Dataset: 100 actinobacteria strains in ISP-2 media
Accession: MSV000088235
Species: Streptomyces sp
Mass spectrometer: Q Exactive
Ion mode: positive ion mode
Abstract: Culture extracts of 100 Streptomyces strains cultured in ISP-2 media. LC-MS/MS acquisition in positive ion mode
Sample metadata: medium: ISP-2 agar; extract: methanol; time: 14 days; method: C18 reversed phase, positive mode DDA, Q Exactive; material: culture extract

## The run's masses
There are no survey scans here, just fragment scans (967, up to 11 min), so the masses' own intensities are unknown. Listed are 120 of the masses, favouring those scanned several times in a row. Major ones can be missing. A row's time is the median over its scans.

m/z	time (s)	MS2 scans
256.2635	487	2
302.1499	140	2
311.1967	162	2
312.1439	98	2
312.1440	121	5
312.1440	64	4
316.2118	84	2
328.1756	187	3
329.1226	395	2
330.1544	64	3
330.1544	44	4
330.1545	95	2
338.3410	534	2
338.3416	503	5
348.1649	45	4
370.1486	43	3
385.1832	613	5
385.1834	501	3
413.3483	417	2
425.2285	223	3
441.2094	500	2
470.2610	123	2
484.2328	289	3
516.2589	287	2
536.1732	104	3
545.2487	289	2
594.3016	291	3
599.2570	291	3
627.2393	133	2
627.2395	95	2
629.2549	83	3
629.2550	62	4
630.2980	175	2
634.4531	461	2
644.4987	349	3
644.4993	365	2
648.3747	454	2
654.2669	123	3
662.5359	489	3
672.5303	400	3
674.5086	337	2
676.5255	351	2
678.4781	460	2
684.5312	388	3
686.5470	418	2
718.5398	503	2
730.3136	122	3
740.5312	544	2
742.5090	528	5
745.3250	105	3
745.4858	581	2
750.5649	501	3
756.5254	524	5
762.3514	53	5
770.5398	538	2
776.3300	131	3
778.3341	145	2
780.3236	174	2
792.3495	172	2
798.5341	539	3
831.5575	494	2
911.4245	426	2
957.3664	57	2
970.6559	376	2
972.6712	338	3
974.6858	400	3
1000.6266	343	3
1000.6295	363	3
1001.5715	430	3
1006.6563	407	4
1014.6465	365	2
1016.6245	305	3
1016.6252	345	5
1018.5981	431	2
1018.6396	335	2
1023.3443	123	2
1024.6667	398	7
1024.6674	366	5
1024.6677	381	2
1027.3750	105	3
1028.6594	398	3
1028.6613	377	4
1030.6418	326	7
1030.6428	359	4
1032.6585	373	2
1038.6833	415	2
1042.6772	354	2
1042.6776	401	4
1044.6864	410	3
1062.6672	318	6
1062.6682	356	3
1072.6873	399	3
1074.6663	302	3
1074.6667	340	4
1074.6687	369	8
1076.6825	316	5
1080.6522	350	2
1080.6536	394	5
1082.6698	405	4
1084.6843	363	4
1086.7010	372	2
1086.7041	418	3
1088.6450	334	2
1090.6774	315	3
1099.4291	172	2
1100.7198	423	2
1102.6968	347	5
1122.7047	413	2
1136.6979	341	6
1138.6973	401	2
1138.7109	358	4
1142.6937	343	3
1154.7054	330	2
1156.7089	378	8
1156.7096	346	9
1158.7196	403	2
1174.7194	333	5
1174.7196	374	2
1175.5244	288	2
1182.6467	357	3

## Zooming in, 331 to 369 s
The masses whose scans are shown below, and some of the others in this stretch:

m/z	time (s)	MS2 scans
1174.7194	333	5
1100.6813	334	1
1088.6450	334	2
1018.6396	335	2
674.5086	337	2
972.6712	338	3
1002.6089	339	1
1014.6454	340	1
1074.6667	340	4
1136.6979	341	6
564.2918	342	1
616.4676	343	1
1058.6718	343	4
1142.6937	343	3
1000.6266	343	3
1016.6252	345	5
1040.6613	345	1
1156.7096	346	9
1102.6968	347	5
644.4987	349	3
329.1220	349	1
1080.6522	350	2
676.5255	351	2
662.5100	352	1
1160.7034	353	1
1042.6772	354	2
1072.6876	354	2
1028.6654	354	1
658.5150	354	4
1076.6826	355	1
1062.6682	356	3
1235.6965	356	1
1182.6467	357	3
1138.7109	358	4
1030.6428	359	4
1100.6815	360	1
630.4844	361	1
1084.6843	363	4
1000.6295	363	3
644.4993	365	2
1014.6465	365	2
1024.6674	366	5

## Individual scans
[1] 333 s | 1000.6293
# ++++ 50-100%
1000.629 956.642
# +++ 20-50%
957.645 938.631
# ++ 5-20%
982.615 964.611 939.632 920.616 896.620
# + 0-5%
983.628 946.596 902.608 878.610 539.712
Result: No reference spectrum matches. No confident formula. Precursor loses H2O to 982.615, CO2 to 956.642.

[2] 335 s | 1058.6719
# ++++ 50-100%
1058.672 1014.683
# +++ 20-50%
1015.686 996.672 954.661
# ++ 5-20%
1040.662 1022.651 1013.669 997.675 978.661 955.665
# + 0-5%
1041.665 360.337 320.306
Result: [M+H]+ of C54H95N3O17; probably Niphithricin A, Copiamycin, CNC(=N)NCCCC=CCCCC(C)CC(C)C1OC(=O)C=CC(C)C(O)CC(O)C(C)C(O)CCC(C)C(O)CC2(O)OC(CC(OC(=O)CC(=O)O)CC(O)CC(O)C(C)C(O)C=CC1C)CC(O)C2O or a near isomer. Estimated probability 0.77.
Ranked candidates for C54H95N3O17 [M+H]+: Niphithricin A, Copiamycin, CNC(=N)NCCCC=CCCCC(C)CC(C)C1OC(=O)C=CC(C)C(O)CC(O)C(C)C(O)CCC(C)C(O)CC2(O)OC(CC(OC(=O)CC(=O)O)CC(O)CC(O)C(C)C(O)C=CC1C)CC(O)C2O: 36%; not listed: 64%
Assigned peaks: m/z 320.306 C20H38N3+; m/z 954.661 C51H92N3O13+ (loss of C3H4O4); m/z 978.661 C53H92N3O13+ (loss of CH4O4); m/z 996.672 C53H94N3O14+ (loss of CH2O3); m/z 1014.683 C53H96N3O15+ (loss of CO2); m/z 1022.651 C54H92N3O15+ (loss of 2 H2O); m/z 1040.662 C54H94N3O16+ (loss of H2O); m/z 1058.672 C54H96N3O17+ precursor

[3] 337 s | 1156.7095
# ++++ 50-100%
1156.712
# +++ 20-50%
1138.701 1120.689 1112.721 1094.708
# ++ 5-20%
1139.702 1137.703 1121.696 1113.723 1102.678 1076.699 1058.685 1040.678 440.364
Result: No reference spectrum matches. No confident formula. Precursor loses H2O to 1138.701, 2 H2O to 1120.689, CO2 to 1112.721, 3 H2O to 1102.678.

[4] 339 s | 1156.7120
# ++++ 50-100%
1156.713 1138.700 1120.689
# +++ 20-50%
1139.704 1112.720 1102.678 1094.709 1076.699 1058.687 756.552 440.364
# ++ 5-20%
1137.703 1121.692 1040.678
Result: Ion formula probably C64H102NO17+. Another ion of the same compound would help confirm this. Estimated probability 0.62.
Assigned peaks: m/z 440.364 C30H48O2+•; m/z 1040.678 C63H94NO11+; m/z 1058.687 C63H96NO12+; m/z 1076.699 C63H98NO13+ (loss of CH4O4); m/z 1094.709 C63H100NO14+ (loss of CH2O3); m/z 1102.678 C64H96NO14+ (loss of 3 H2O); m/z 1112.720 C63H102NO15+ (loss of CO2); m/z 1120.689 C64H98NO15+ (loss of 2 H2O); m/z 1138.700 C64H100NO16+ (loss of H2O); m/z 1156.713 C64H102NO17+ precursor

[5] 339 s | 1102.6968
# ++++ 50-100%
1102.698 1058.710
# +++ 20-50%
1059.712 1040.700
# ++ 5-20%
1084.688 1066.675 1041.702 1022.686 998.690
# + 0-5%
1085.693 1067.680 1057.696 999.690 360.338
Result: Likely formula C56H99N3O18 ([M+H]+, ion C56H100N3O18+). Estimated probability 0.72.
Assigned peaks: m/z 998.690 C53H96N3O14+ (loss of C3H4O4); m/z 1022.686 C55H96N3O14+ (loss of CH4O4); m/z 1040.700 C55H98N3O15+ (loss of CH2O3); m/z 1058.710 C55H100N3O16+ (loss of CO2); m/z 1066.675 C56H96N3O16+ (loss of 2 H2O); m/z 1084.688 C56H98N3O17+ (loss of H2O); m/z 1102.698 C56H100N3O18+ precursor

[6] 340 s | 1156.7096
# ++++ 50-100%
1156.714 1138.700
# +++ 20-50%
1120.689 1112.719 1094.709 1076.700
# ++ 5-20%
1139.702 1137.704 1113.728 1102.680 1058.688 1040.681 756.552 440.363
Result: Ion formula probably C64H102NO17+. Another ion of the same compound would help confirm this. Estimated probability 0.67.
Assigned peaks: m/z 440.363 C30H48O2+•; m/z 1040.681 C63H94NO11+; m/z 1058.688 C63H96NO12+; m/z 1076.700 C63H98NO13+ (loss of CH4O4); m/z 1094.709 C63H100NO14+ (loss of CH2O3); m/z 1102.680 C64H96NO14+ (loss of 3 H2O); m/z 1112.719 C63H102NO15+ (loss of CO2); m/z 1120.689 C64H98NO15+ (loss of 2 H2O); m/z 1138.700 C64H100NO16+ (loss of H2O); m/z 1156.714 C64H102NO17+ precursor

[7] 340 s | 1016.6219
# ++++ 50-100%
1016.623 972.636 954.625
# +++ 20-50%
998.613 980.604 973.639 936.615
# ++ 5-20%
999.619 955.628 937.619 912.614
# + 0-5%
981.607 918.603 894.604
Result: Likely formula C51H89N3O17 ([M+H]+, ion C51H90N3O17+). Estimated probability 0.80. Class: Macrolides and analogues.
Assigned peaks: m/z 894.604 C48H84N3O12+ (loss of C3H6O5); m/z 912.614 C48H86N3O13+ (loss of C3H4O4); m/z 936.615 C50H86N3O13+ (loss of CH4O4); m/z 954.625 C50H88N3O14+ (loss of CH2O3); m/z 972.636 C50H90N3O15+ (loss of CO2); m/z 980.604 C51H86N3O15+ (loss of 2 H2O); m/z 998.613 C51H88N3O16+ (loss of H2O); m/z 1016.623 C51H90N3O17+ precursor

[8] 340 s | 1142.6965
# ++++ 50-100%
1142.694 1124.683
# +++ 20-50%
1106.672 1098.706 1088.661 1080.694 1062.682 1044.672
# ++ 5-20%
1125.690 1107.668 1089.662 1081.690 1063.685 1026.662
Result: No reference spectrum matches. No confident formula. Precursor loses H2O to 1124.683, 2 H2O to 1106.672, CO2 to 1098.706, 3 H2O to 1088.661.

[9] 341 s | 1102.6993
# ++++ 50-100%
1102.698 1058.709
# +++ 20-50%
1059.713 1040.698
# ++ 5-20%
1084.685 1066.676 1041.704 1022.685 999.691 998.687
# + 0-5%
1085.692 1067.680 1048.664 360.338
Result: Likely formula C56H99N3O18 ([M+H]+, ion C56H100N3O18+). Estimated probability 0.72.
Assigned peaks: m/z 998.687 C53H96N3O14+ (loss of C3H4O4); m/z 1022.685 C55H96N3O14+ (loss of CH4O4); m/z 1040.698 C55H98N3O15+ (loss of CH2O3); m/z 1058.709 C55H100N3O16+ (loss of CO2); m/z 1066.676 C56H96N3O16+ (loss of 2 H2O); m/z 1084.685 C56H98N3O17+ (loss of H2O); m/z 1102.698 C56H100N3O18+ precursor

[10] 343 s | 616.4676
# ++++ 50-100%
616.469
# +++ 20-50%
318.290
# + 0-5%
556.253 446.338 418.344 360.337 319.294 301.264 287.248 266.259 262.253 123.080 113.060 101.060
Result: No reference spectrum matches. Formula candidates: C36H62N3O5+ 0.33.

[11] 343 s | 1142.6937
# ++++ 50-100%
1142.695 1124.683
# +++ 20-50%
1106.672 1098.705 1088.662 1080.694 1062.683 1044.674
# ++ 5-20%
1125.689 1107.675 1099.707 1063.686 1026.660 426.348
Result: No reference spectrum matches. No confident formula. Precursor loses H2O to 1124.683, 2 H2O to 1106.672, CO2 to 1098.705, 3 H2O to 1088.662.

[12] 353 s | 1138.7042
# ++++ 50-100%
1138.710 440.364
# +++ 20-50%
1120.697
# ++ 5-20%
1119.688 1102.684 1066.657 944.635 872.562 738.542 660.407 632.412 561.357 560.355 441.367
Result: Ion formula probably C64H100NO16+. A better scan would help confirm this. Estimated probability 0.81.
Assigned peaks: m/z 440.364 C30H48O2+•; m/z 1066.657 C64H92NO12+; m/z 1102.684 C64H96NO14+ (loss of 2 H2O); m/z 1119.688 C64H97NO15+•; m/z 1120.697 C64H98NO15+ (loss of H2O); m/z 1138.710 C64H100NO16+ precursor

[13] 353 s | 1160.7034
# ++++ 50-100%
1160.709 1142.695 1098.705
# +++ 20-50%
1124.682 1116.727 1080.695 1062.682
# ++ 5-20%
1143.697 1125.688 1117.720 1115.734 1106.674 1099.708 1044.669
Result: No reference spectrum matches. No confident formula. Precursor loses H2O to 1142.695, 2 H2O to 1124.682, 3 H2O to 1106.674.

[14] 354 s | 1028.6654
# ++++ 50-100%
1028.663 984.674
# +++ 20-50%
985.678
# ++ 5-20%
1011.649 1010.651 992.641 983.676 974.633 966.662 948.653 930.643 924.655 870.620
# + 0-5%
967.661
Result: Likely formula C53H93N3O16 ([M+H]+, ion C53H94N3O16+). Estimated probability 0.70.
Assigned peaks: m/z 870.620 C50H84N3O9+; m/z 924.655 C50H90N3O12+ (loss of C3H4O4); m/z 948.653 C52H90N3O12+ (loss of CH4O4); m/z 966.662 C52H92N3O13+ (loss of CH2O3); m/z 974.633 C53H88N3O13+ (loss of 3 H2O); m/z 984.674 C52H94N3O14+ (loss of CO2); m/z 992.641 C53H90N3O14+ (loss of 2 H2O); m/z 1010.651 C53H92N3O15+ (loss of H2O); m/z 1028.663 C53H94N3O16+ precursor

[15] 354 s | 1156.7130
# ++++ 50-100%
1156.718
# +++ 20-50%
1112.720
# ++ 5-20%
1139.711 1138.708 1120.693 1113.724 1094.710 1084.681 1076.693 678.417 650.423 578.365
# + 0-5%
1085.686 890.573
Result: Ion formula probably C64H102NO17+. Another ion of the same compound would help confirm this. Estimated probability 0.63.
Assigned peaks: m/z 678.417 C34H62O13+•; m/z 1076.693 C59H98NO16+ (loss of C5H4O); m/z 1094.710 C63H100NO14+ (loss of CH2O3); m/z 1112.720 C63H102NO15+ (loss of CO2); m/z 1120.693 C64H98NO15+ (loss of 2 H2O); m/z 1138.708 C64H100NO16+ (loss of H2O); m/z 1156.718 C64H102NO17+ precursor

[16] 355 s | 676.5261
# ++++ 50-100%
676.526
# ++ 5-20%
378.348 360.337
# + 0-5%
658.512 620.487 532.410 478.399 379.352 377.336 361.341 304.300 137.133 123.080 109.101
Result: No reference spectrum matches. Formula candidates: C39H70N3O6+ 0.66. The first would be C39H69N3O6 as [M+H]+. Assuming C39H70N3O6+: peaks explained: 658.512 C39H68N3O5+, 620.487 C37H66NO6+, 532.410 C31H54N3O4+, 478.399 C28H52N3O3+, 378.348 C23H44N3O+, 377.336 C20H45N2O4+, 360.337 C23H42N3+, 304.300 C21H38N+, 137.133 C10H17+, 123.080 C8H11O+, 109.101 C8H13+.

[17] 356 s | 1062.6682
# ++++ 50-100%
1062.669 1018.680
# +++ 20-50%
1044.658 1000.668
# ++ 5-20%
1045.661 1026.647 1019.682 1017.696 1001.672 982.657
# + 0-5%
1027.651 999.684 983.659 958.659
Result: Ion formula probably C53H96N3O18+. Another ion of the same compound would help confirm this. Estimated probability 0.84.
Assigned peaks: m/z 958.659 C50H92N3O14+ (loss of C3H4O4); m/z 982.657 C52H92N3O14+ (loss of CH4O4); m/z 1000.668 C52H94N3O15+ (loss of CH2O3); m/z 1018.680 C52H96N3O16+ (loss of CO2); m/z 1026.647 C53H92N3O16+ (loss of 2 H2O); m/z 1044.658 C53H94N3O17+ (loss of H2O); m/z 1062.669 C53H96N3O18+ precursor

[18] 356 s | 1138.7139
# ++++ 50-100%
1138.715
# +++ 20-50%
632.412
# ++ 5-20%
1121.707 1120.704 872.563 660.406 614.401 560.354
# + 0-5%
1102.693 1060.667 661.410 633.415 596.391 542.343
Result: Ion formula probably C63H100N3O15+. Estimated probability 0.51.
Assigned peaks: m/z 632.412 C31H58N3O10+; m/z 660.406 C32H58N3O11+; m/z 1060.667 C57H94N3O15+ (loss of C6H6); m/z 1102.693 C63H96N3O13+ (loss of 2 H2O); m/z 1120.704 C63H98N3O14+ (loss of H2O); m/z 1138.715 C63H100N3O15+ precursor

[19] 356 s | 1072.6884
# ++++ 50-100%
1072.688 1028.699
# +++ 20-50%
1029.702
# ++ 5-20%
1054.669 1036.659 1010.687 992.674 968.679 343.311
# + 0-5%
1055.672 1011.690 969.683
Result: Likely formula C55H97N3O17 ([M+H]+, ion C55H98N3O17+). Estimated probability 0.89.
Assigned peaks: m/z 343.311 C23H39N2+; m/z 968.679 C52H94N3O13+ (loss of C3H4O4); m/z 992.674 C54H94N3O13+ (loss of CH4O4); m/z 1010.687 C54H96N3O14+ (loss of CH2O3); m/z 1028.699 C54H98N3O15+ (loss of CO2); m/z 1072.688 C55H98N3O17+ precursor

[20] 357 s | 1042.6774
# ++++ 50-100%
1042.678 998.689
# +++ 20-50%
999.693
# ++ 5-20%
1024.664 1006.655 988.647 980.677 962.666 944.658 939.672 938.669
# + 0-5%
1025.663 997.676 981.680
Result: Likely formula C54H95N3O16 ([M+H]+, ion C54H96N3O16+). Estimated probability 0.93.
Assigned peaks: m/z 938.669 C51H92N3O12+ (loss of C3H4O4); m/z 962.666 C53H92N3O12+ (loss of CH4O4); m/z 980.677 C53H94N3O13+ (loss of CH2O3); m/z 988.647 C54H90N3O13+ (loss of 3 H2O); m/z 998.689 C53H96N3O14+ (loss of CO2); m/z 1006.655 C54H92N3O14+ (loss of 2 H2O); m/z 1024.664 C54H94N3O15+ (loss of H2O); m/z 1042.678 C54H96N3O16+ precursor

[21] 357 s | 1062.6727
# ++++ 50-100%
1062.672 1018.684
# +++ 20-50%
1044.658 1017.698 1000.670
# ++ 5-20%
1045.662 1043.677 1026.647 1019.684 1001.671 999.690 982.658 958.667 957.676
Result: Ion formula probably C53H96N3O18+. Another ion of the same compound would help confirm this. Estimated probability 0.70.
Assigned peaks: m/z 957.676 C52H95NO14+•; m/z 982.658 C52H92N3O14+ (loss of CH4O4); m/z 1000.670 C52H94N3O15+ (loss of CH2O3); m/z 1018.684 C52H96N3O16+ (loss of CO2); m/z 1026.647 C53H92N3O16+ (loss of 2 H2O); m/z 1044.658 C53H94N3O17+ (loss of H2O); m/z 1062.672 C53H96N3O18+ precursor

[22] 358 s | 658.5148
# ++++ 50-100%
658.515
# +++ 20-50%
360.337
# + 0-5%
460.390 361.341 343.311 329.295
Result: Ion formula probably C39H68N3O5+. Estimated probability 0.51.
Assigned peaks: m/z 343.311 C23H39N2+; m/z 360.337 C23H42N3+; m/z 658.515 C39H68N3O5+ precursor

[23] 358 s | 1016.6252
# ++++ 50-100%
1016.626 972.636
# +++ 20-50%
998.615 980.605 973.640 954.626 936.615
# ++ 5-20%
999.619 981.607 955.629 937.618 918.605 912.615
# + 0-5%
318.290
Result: Likely formula C51H89N3O17 ([M+H]+, ion C51H90N3O17+). Estimated probability 0.80. Class: Macrolides and analogues.
Assigned peaks: m/z 318.290 C20H36N3+; m/z 912.615 C48H86N3O13+ (loss of C3H4O4); m/z 918.605 C50H84N3O12+; m/z 936.615 C50H86N3O13+ (loss of CH4O4); m/z 954.626 C50H88N3O14+ (loss of CH2O3); m/z 972.636 C50H90N3O15+ (loss of CO2); m/z 980.605 C51H86N3O15+ (loss of 2 H2O); m/z 998.615 C51H88N3O16+ (loss of H2O); m/z 1016.626 C51H90N3O17+ precursor

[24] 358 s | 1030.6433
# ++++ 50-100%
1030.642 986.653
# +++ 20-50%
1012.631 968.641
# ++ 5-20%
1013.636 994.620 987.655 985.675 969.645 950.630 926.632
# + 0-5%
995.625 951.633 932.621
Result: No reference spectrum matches. No confident formula. Precursor loses H2O to 1012.631, 2 H2O to 994.620, CO2 to 986.653.

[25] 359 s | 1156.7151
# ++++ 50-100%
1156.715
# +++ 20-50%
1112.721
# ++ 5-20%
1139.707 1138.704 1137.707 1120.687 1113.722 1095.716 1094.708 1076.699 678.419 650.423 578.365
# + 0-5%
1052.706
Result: Ion formula probably C64H102NO17+. Another ion of the same compound would help confirm this. Estimated probability 0.53.
Assigned peaks: m/z 678.419 C37H60NO10+; m/z 1052.706 C61H98NO13+ (loss of C3H4O4); m/z 1076.699 C63H98NO13+ (loss of CH4O4); m/z 1094.708 C63H100NO14+ (loss of CH2O3); m/z 1095.716 C63H101NO14+•; m/z 1112.721 C63H102NO15+ (loss of CO2); m/z 1120.687 C64H98NO15+ (loss of 2 H2O); m/z 1138.704 C64H100NO16+ (loss of H2O); m/z 1156.715 C64H102NO17+ precursor

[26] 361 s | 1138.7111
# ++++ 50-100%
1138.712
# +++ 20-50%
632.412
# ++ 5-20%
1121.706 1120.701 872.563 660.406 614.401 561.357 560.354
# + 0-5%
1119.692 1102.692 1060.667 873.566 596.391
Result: Ion formula probably C63H100N3O15+. Estimated probability 0.51.
Assigned peaks: m/z 632.412 C31H58N3O10+; m/z 660.406 C32H58N3O11+; m/z 1060.667 C57H94N3O15+ (loss of C6H6); m/z 1102.692 C63H96N3O13+ (loss of 2 H2O); m/z 1119.692 C63H97N3O14+•; m/z 1120.701 C63H98N3O14+ (loss of H2O); m/z 1138.712 C63H100N3O15+ precursor

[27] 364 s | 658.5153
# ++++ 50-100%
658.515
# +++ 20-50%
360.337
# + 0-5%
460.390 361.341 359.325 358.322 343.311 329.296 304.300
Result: Ion formula probably C39H68N3O5+. Estimated probability 0.51.
Assigned peaks: m/z 343.311 C23H39N2+; m/z 358.322 C23H40N3+; m/z 359.325 C20H43N2O3+; m/z 360.337 C23H42N3+; m/z 658.515 C39H68N3O5+ precursor

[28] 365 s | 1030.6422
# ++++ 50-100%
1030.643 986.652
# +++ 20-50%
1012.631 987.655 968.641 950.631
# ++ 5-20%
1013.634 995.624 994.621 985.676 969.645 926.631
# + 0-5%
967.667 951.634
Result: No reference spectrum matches. No confident formula. Precursor loses H2O to 1012.631, 2 H2O to 994.621, CO2 to 986.652.

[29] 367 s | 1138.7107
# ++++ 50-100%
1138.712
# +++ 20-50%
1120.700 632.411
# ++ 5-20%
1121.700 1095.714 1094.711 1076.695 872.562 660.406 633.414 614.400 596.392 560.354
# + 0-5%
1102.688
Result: Ion formula probably C63H100N3O15+. Estimated probability 0.51.
Assigned peaks: m/z 632.411 C31H58N3O10+; m/z 660.406 C32H58N3O11+; m/z 1102.688 C63H96N3O13+ (loss of 2 H2O); m/z 1120.700 C63H98N3O14+ (loss of H2O); m/z 1138.712 C63H100N3O15+ precursor

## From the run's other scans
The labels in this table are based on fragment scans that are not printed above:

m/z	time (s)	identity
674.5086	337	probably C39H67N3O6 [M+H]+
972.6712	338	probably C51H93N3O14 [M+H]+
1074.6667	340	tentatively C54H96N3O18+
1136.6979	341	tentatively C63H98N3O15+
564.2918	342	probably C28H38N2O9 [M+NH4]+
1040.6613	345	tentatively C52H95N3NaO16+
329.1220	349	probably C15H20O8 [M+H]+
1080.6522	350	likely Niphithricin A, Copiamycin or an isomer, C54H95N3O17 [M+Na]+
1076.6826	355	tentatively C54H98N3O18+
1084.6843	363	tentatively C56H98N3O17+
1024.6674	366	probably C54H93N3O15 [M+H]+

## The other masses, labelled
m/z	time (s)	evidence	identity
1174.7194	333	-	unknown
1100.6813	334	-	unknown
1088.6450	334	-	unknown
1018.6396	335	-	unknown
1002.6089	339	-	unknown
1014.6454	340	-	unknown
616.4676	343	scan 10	unknown
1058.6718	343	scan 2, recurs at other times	likely Niphithricin A, Copiamycin or an isomer, C54H95N3O17 [M+H]+ (perhaps background, or a peak's tail)
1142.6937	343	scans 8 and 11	unknown
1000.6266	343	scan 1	unknown
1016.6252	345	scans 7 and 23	probably C51H89N3O17 [M+H]+
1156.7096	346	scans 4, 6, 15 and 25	tentatively C64H102NO17+
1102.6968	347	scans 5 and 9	probably C56H99N3O18 [M+H]+
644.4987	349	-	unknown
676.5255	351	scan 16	unknown
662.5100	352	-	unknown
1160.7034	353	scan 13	unknown
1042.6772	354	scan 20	probably C54H95N3O16 [M+H]+
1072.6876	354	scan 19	probably C55H97N3O17 [M+H]+
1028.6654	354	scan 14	probably C53H93N3O16 [M+H]+
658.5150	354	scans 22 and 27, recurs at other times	tentatively C39H68N3O5+ (perhaps background, or a peak's tail)
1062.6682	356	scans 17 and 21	tentatively C53H96N3O18+
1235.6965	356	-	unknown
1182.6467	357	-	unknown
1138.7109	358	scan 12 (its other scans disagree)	tentatively C64H100NO16+
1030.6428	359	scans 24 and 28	unknown
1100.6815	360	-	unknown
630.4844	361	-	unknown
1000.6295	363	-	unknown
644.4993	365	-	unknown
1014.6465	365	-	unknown